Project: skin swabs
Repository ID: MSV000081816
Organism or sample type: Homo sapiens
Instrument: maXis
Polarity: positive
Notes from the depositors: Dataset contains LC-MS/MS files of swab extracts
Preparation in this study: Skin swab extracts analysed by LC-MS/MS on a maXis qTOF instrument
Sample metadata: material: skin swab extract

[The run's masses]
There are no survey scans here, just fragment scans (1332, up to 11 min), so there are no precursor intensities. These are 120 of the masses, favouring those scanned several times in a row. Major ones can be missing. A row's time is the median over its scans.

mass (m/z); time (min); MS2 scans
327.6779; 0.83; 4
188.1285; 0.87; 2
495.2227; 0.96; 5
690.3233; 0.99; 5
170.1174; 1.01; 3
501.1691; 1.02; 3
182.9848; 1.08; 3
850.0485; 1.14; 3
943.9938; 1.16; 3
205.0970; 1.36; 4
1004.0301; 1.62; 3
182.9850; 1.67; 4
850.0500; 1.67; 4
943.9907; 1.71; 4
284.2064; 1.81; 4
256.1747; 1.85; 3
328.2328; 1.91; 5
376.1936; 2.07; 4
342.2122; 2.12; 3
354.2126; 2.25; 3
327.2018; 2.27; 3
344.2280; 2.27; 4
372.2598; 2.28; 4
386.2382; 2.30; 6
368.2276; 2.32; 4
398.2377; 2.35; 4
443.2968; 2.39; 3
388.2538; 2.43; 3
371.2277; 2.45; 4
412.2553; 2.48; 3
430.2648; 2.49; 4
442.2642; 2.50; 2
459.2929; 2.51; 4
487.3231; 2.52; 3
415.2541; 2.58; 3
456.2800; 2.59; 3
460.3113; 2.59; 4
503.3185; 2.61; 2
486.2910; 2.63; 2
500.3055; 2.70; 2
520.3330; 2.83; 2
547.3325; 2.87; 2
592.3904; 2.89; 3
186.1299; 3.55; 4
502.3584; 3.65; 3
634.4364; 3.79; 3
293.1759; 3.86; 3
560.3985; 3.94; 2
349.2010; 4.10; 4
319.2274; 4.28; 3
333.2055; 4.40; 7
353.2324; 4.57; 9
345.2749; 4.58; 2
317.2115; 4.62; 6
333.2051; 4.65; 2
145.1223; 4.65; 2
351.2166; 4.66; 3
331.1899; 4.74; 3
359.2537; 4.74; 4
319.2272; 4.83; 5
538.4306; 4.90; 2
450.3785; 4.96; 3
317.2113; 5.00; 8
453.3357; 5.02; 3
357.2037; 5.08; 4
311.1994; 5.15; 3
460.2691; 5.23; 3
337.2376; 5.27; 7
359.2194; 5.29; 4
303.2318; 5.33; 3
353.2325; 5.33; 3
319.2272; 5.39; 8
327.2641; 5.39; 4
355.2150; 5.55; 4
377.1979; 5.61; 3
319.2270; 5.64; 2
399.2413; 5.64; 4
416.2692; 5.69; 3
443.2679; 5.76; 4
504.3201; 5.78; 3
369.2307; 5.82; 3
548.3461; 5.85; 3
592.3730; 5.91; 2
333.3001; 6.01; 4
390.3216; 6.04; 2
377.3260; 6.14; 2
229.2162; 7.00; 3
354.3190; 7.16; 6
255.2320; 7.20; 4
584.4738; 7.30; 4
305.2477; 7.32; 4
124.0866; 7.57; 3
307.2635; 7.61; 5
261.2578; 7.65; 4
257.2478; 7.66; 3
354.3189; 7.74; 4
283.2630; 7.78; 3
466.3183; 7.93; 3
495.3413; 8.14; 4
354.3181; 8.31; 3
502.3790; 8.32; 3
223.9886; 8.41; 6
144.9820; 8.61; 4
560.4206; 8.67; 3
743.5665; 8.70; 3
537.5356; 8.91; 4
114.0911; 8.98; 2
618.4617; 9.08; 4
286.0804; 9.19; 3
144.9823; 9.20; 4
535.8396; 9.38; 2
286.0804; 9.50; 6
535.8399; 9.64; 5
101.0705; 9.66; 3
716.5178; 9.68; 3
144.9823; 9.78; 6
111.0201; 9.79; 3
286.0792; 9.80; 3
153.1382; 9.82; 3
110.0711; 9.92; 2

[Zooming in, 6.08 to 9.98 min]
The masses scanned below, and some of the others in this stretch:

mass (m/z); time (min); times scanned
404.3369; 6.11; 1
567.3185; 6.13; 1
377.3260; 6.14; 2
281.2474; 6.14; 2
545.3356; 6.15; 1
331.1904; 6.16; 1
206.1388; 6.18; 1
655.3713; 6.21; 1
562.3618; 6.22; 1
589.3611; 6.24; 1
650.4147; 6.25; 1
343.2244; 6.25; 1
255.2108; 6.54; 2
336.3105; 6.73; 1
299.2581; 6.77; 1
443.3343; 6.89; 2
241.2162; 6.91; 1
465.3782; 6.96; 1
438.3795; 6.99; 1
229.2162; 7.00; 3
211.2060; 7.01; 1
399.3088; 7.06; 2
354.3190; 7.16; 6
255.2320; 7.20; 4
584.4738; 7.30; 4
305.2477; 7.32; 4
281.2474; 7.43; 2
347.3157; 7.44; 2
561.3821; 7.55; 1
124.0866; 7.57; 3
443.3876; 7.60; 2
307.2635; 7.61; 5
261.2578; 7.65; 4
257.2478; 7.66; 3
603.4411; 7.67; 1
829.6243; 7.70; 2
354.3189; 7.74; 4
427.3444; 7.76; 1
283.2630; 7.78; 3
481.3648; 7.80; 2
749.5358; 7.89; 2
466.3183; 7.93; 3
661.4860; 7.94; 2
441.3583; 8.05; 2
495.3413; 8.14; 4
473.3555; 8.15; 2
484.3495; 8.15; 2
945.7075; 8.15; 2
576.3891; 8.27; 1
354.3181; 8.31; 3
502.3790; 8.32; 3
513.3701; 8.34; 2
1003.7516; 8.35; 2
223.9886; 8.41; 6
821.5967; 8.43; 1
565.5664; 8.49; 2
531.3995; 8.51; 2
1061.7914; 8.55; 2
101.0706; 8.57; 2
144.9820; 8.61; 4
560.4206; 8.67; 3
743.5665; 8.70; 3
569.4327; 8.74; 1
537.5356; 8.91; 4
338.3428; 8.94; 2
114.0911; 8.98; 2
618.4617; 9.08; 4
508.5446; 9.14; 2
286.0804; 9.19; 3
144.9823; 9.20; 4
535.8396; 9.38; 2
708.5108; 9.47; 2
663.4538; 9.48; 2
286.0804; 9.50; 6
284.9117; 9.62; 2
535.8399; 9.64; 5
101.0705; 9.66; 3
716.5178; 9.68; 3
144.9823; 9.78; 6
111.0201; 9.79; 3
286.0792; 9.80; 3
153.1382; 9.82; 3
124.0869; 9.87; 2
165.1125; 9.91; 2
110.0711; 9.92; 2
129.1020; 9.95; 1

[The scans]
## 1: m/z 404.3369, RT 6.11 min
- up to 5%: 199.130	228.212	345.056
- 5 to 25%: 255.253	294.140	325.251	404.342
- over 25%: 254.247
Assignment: C22H46NO5+; most likely C22H45NO5 as [M+H]+. No structure assigned. A better scan would help confirm this. Estimated probability 0.83.
Candidates for C22H45NO5 [M+H]+, with the chance of each: CCCCCCCCCCCCCC(=O)NCCOCCOCCOCCO (in silico) (17%); none of these (83%)

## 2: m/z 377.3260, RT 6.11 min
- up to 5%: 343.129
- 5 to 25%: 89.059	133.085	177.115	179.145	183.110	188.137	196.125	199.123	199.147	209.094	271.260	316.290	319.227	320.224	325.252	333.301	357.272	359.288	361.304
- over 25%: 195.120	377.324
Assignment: C21H45O5+; most likely C21H44O5 as [M+H]+. No structure assigned. Estimated probability 0.86.
Candidates for C21H44O5 [M+H]+, with the chance of each: 2-[2-[2-(2-tridecoxyethoxy)ethoxy]ethoxy]ethanol, CCCCCCCCCCCCCOCCOCCOCCOCCO (45%); 1-[2-[2-[2-(2-pentoxyethoxy)ethoxy]ethoxy]ethoxy]octane, CCCCCCCCOCCOCCOCCOCCOCCCCC (7%); 1-[2-[2-[2-(2-hexoxyethoxy)ethoxy]ethoxy]ethoxy]heptane, CCCCCCCOCCOCCOCCOCCOCCCCCC (4%); none of these (44%)

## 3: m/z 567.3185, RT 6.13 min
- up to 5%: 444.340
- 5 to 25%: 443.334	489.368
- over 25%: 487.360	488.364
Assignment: [M+Na]+ of C25H52O10S; probably CCCCCCCCCCCCCOCCOCCOCCOCCOCCOCCOS(=O)(=O)O or a near isomer. Estimated probability 0.72. Likely class: Organic sulfuric acids and derivatives.

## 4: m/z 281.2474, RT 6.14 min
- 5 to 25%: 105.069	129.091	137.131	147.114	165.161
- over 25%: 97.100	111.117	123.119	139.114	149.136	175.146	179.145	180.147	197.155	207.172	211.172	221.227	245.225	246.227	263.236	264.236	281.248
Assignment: Losses from the precursor: H2O to 263.236, 2 H2O to 245.225, C2H4O2 to 221.227. Ion formula C18H33O2+; adduct and structure open.

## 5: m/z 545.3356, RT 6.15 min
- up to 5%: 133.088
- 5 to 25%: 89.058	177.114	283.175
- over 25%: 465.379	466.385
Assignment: Comes out with scan 3, and together they fit one molecule, C25H52O10S, as [M+Na]+ there and [M+H]+ here. Losses from the precursor: SO3 to 465.379. [M+H]+ of C25H52O10S; a weak lead is CCCCCCCCCCCCCOCCOCCOCCOCCOCCOCCOS(=O)(=O)O or something close to it. Estimated probability 0.63. Likely class: Organic sulfuric acids and derivatives.

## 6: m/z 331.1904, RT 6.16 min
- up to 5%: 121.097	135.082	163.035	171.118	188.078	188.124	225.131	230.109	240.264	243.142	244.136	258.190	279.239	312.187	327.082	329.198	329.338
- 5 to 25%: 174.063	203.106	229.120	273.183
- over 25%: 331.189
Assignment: Ion formula probably C20H27O4+.

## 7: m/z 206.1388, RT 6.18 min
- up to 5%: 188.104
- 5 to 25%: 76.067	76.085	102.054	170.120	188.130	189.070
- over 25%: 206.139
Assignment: Losses from the precursor: H2O to 188.130. [M+H]+ of C9H19NO4, probably Dexpanthenol, CC(C)(CO)C(O)C(=O)NCCCO. A better scan would help confirm this. Estimated probability 0.87.
Candidates for C9H19NO4 [M+H]+, with the chance of each: Dexpanthenol, CC(C)(CO)C(O)C(=O)NCCCO (87%); none of these (13%)

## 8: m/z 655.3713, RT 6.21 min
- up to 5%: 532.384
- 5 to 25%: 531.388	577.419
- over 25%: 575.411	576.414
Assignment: [M+Na]+ of C29H60O12S; a weak lead is CCCCCCCCCCCCCOCCOCCOCCOCCOCCOCCOCCOCCOS(=O)(=O)O or something close to it. Estimated probability 0.54.

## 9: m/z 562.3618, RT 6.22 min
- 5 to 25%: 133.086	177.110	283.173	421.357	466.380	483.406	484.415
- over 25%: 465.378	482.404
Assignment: Ion formula probably C25H56NO10S+.

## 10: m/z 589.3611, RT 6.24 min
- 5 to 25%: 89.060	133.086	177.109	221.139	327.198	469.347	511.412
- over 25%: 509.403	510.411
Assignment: Ion formula probably C27H57O11S+. Another ion of the same compound would help confirm this. Estimated probability 0.60.

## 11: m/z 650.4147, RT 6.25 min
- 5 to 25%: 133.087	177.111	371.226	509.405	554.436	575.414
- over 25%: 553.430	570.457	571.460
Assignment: Elutes with scan 8, and together they fit one molecule, C29H60O12S, as [M+Na]+ there and [M+NH4]+ here. That would make the ion C29H64NO12S+.

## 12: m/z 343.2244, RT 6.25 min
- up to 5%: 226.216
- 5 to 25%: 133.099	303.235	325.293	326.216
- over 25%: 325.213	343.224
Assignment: Losses from the precursor: H2O to 325.213. Assigned product ions: 325.213 C20H30NaO2+, 303.235 C20H31O2+. C20H32NaO3+; most likely C20H32O3 as [M+Na]+. No structure assigned. Estimated probability 0.71.
Candidates for C20H32O3 [M+Na]+, with the chance of each: C=CC(C)(O)CCC1C(=C)CCC2C(C)(C(=O)O)CCCC12C (10%); none of these (90%)

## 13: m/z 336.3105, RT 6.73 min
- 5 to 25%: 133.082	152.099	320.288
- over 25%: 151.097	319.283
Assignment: Ion formula C18H42NO4+; adduct and structure open. Another ion of the same compound would help confirm this. Estimated probability 0.90.

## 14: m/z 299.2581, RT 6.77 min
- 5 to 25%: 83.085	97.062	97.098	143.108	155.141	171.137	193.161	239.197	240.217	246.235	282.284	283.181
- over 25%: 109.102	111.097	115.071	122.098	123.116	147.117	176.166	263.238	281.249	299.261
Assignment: Fragment formulas: 263.238 C18H31O+, 147.117 C11H15+. Ion formula C18H35O3+; adduct and structure open. Estimated probability 0.93.
Candidates, with the chance of each: FA 18:1+1O, CCCCCCCCC1OC1CCCCCCCC(=O)O as [M+H]+ (29%); 9,10-Dihydroxystearic acid, CCCCCCCCC(O)C(O)CCCCCCCC(=O)O as [M+H-H2O]+ (9%); 10-Oxooctadecanoic acid, CCCCCCCCC(=O)CCCCCCCCC(=O)O as [M+H]+ (8%); 8-oxo-octadecanoic acid, CCCCCCCCCCC(=O)CCCCCCC(=O)O as [M+H]+ (6%); none of these (48%)

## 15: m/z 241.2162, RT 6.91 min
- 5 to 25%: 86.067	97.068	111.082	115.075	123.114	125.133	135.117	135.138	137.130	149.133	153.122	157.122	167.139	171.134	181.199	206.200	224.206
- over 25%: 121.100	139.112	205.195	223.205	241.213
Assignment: C15H29O2+; most likely C15H28O2 as [M+H]+. No structure assigned. Estimated probability 0.91.

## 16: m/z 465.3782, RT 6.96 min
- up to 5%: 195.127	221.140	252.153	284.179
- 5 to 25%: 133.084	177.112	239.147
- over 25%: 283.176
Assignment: C25H53O7+; most likely C25H52O7 as [M+H]+. No structure assigned. Estimated probability 0.94. Likely class: Organooxygen compounds.
Candidates for C25H52O7 [M+H]+, with the chance of each: CCCCCCCCCCCCCOCCOCCOCCOCCOCCOCCO (8%); CCCCCCCCC(CCCC)OCCOCCOCCOCCOCCOCCO (4%); CCCCCCCC(CCCCC)OCCOCCOCCOCCOCCOCCO (4%); CCCCCCCCCCCC(C)OCCOCCOCCOCCOCCOCCO (in silico) (3%); none of these (81%)

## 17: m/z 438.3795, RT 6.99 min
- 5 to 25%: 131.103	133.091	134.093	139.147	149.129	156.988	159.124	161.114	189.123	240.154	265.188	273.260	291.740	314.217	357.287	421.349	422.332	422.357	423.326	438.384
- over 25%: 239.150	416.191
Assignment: Ion formula C23H52NO6+; adduct and structure open. Another ion of the same compound would help confirm this. Estimated probability 0.91.

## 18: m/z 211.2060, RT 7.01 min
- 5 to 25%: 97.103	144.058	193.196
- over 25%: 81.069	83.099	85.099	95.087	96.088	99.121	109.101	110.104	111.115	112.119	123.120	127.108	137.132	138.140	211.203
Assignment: Losses from the precursor: H2O to 193.196. Fragment formulas: 85.099 C6H13+, 81.069 C6H9+. Ion formula probably C14H27O+. Possibly formed in the source. Estimated probability 0.81.

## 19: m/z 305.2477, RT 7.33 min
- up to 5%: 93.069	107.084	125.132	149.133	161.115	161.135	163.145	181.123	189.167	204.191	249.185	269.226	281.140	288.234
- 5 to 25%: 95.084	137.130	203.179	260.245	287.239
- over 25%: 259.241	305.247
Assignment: Ion formula C20H33O2+; adduct and structure open. Estimated probability 0.99.

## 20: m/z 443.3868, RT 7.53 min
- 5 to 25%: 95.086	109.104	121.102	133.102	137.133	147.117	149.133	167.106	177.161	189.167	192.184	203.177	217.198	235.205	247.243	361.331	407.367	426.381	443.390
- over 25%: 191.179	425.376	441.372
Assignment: Assigned product ions: 425.376 C30H49O+, 235.205 C16H27O+, 203.177 C15H23+, 191.179 C14H23+, 121.102 C9H13+, 95.086 C7H11+. C30H51O2+; most likely C30H50O2 as [M+H]+. No structure assigned. Estimated probability 1.00.
Candidates for C30H50O2 [M+H]+, with the chance of each: Betulin, C=C(C)C1CCC2(CO)CCC3(C)C(CCC4C5(C)CCC(O)C(C)(C)C5CCC43C)C12 (16%); Sophoradiol, CC1(C)CC(O)C2(C)CCC3(C)C(=CCC4C5(C)CCC(O)C(C)(C)C5CCC43C)C2C1 (7%); 16alpha-hydroxy-beta-amyrin, CC1(C)CCC2(C)C(O)CC3(C)C(=CCC4C5(C)CCC(O)C(C)(C)C5CCC43C)C2C1 (7%); Uvaol, CC1CCC2(CO)CCC3(C)C(=CCC4C5(C)CCC(O)C(C)(C)C5CCC43C)C2C1C (6%); none of these (64%)

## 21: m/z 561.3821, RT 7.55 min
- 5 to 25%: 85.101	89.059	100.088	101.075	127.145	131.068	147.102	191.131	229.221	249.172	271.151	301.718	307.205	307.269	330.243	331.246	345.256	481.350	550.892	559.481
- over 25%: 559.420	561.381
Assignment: By mass alone: 89.059 C4H9O2+, 85.101 C6H13+.

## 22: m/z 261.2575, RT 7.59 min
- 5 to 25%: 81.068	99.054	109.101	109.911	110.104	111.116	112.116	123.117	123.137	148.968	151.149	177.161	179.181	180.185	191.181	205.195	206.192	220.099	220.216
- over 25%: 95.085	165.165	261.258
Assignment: Ion formula C19H33+; adduct and structure open. Estimated probability 0.96.

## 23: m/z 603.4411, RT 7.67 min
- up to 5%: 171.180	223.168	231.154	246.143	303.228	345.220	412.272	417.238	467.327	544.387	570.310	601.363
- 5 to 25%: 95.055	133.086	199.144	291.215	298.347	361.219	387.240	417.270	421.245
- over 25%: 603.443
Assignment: Ion formula probably C31H64NaO9+. Another ion of the same compound would help confirm this.

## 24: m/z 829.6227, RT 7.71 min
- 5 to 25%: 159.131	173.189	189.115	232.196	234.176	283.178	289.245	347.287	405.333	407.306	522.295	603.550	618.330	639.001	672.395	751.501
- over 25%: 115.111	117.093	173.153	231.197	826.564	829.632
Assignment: By mass alone: 173.189 C11H25O+, 117.093 C6H13O2+.

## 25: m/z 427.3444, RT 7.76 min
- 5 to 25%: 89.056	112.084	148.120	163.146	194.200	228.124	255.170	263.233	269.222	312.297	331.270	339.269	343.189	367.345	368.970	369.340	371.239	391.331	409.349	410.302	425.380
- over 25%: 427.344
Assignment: Ion formula probably C23H48NaO5+. Another ion of the same compound would help confirm this.

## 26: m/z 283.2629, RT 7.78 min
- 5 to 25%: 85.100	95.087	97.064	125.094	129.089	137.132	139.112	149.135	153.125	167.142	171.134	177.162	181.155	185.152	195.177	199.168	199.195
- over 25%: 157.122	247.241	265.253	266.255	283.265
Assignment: Peaks explained: 265.253 C18H33O+, 247.241 C18H31+, 199.168 C12H23O2+, 157.122 C9H17O2+. Ion formula C18H35O2+; adduct and structure open. Estimated probability 1.00.

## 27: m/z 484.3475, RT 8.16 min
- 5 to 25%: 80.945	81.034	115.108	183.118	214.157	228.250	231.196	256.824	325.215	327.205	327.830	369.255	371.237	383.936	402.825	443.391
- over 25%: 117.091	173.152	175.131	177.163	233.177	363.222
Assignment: Candidate ion formulas, none certain: C23H50NO9+ 0.11.

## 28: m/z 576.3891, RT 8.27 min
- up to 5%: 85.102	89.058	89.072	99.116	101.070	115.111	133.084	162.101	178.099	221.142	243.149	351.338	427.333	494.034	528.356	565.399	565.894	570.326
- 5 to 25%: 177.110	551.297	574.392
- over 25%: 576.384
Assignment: By mass alone: 101.070 C4H9N2O+, 99.116 C7H15+, 89.072 C3H9N2O+, 89.058 C4H9O2+, 85.102 C6H13+.

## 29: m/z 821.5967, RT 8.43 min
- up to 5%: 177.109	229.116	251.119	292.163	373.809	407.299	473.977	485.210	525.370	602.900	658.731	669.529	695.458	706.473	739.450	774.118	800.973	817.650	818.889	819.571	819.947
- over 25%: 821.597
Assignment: Ion formula probably C42H86NaO13+. Another ion of the same compound would help confirm this.

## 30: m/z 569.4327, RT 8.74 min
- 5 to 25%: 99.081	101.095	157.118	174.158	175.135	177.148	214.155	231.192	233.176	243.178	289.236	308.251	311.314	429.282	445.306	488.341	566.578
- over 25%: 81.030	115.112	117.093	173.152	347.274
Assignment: Ion formula probably C29H61O10+. Estimated probability 0.59.

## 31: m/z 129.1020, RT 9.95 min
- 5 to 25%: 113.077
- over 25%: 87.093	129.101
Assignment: C6H13N2O+; most likely C6H12N2O as [M+H]+. No structure assigned. Estimated probability 0.92.

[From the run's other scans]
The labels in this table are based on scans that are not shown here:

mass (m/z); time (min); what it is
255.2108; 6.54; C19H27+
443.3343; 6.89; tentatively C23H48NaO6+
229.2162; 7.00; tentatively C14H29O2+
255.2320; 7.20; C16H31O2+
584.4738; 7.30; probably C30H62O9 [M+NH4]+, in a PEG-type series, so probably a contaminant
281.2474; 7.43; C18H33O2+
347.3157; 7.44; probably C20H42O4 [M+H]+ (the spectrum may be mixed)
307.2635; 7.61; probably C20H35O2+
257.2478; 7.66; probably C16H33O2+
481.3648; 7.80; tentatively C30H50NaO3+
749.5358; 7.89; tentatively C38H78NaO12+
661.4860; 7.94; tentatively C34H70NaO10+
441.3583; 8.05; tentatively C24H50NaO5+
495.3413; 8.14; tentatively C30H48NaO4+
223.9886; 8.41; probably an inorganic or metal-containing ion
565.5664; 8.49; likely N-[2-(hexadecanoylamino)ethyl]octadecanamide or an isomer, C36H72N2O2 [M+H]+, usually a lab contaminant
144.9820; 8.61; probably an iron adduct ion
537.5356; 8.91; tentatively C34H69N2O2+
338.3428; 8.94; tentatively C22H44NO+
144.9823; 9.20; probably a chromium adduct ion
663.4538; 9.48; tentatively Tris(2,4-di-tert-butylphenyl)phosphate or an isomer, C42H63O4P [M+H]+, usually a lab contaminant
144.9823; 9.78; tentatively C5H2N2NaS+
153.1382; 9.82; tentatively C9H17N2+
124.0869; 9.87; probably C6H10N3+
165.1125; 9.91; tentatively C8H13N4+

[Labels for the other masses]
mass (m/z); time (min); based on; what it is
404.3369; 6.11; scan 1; probably C22H45NO5 [M+H]+
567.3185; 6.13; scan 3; likely CCCCCCCCCCCCCOCCOCCOCCOCCOCCOCCOS(=O)(=O)O or an isomer, C25H52O10S [M+Na]+, usually a lab contaminant
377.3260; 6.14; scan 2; probably C21H44O5 [M+H]+
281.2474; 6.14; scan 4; probably C18H33O2+
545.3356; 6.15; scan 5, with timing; probably [M+H]+ of the molecule that gives 567.3185 (likely CCCCCCCCCCCCCOCCOCCOCCOCCOCCOCCOS(=O)(=O)O or an isomer), usually a lab contaminant
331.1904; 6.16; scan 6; tentatively C20H27O4+
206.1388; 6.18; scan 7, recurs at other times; likely Dexpanthenol, C9H19NO4 [M+H]+ (perhaps background, or a peak's tail)
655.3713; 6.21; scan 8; tentatively CCCCCCCCCCCCCOCCOCCOCCOCCOCCOCCOCCOCCOS(=O)(=O)O or an isomer, C29H60O12S [M+Na]+, usually a lab contaminant
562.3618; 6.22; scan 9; tentatively C25H56NO10S+
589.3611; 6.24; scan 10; tentatively C27H57O11S+
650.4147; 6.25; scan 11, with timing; probably [M+NH4]+ of the molecule that gives 655.3713 (C29H60O12S), usually a lab contaminant
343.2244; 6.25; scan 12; probably C20H32O3 [M+Na]+
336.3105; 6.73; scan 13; probably C18H42NO4+
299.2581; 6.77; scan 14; C18H35O3+
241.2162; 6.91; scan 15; probably C15H28O2 [M+H]+
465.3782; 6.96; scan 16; probably C25H52O7 [M+H]+
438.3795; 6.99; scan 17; probably C23H52NO6+
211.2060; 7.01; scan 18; tentatively C14H27O+
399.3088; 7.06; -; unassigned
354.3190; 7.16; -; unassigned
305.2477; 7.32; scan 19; C20H33O2+
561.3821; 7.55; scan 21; unassigned
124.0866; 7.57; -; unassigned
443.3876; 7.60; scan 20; probably C30H50O2 [M+H]+
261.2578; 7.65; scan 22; C19H33+
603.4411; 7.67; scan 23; tentatively C31H64NaO9+
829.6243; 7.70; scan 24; unassigned
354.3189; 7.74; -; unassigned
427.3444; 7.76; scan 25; tentatively C23H48NaO5+
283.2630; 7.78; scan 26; C18H35O2+
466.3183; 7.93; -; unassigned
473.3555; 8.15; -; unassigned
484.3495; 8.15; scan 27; unassigned
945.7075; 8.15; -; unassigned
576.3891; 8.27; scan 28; unassigned
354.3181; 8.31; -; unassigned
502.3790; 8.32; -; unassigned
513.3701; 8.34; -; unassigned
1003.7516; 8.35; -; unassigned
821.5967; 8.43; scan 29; tentatively C42H86NaO13+
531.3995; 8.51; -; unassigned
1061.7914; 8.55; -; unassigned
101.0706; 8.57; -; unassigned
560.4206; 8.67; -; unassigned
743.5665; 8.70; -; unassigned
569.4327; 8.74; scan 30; tentatively C29H61O10+
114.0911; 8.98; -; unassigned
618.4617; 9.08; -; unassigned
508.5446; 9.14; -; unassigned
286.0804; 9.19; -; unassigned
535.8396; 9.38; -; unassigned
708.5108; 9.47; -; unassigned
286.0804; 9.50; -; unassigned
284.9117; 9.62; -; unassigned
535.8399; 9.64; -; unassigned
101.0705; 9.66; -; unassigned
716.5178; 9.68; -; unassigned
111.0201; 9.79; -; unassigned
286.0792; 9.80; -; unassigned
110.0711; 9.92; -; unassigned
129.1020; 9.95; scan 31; probably C6H12N2O [M+H]+

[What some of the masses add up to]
- At 6.13 min, 2 masses probably come from one molecule, likely CCCCCCCCCCCCCOCCOCCOCCOCCOCCOCCOS(=O)(=O)O or an isomer (C25H52O10S), usually a lab contaminant: 567.3185 [M+Na]+ and 545.3356 [M+H]+.
- At 6.21 min, 2 masses probably come from one molecule, tentatively CCCCCCCCCCCCCOCCOCCOCCOCCOCCOCCOCCOCCOS(=O)(=O)O or an isomer (C29H60O12S), usually a lab contaminant: 655.3713 [M+Na]+ and 650.4147 [M+NH4]+.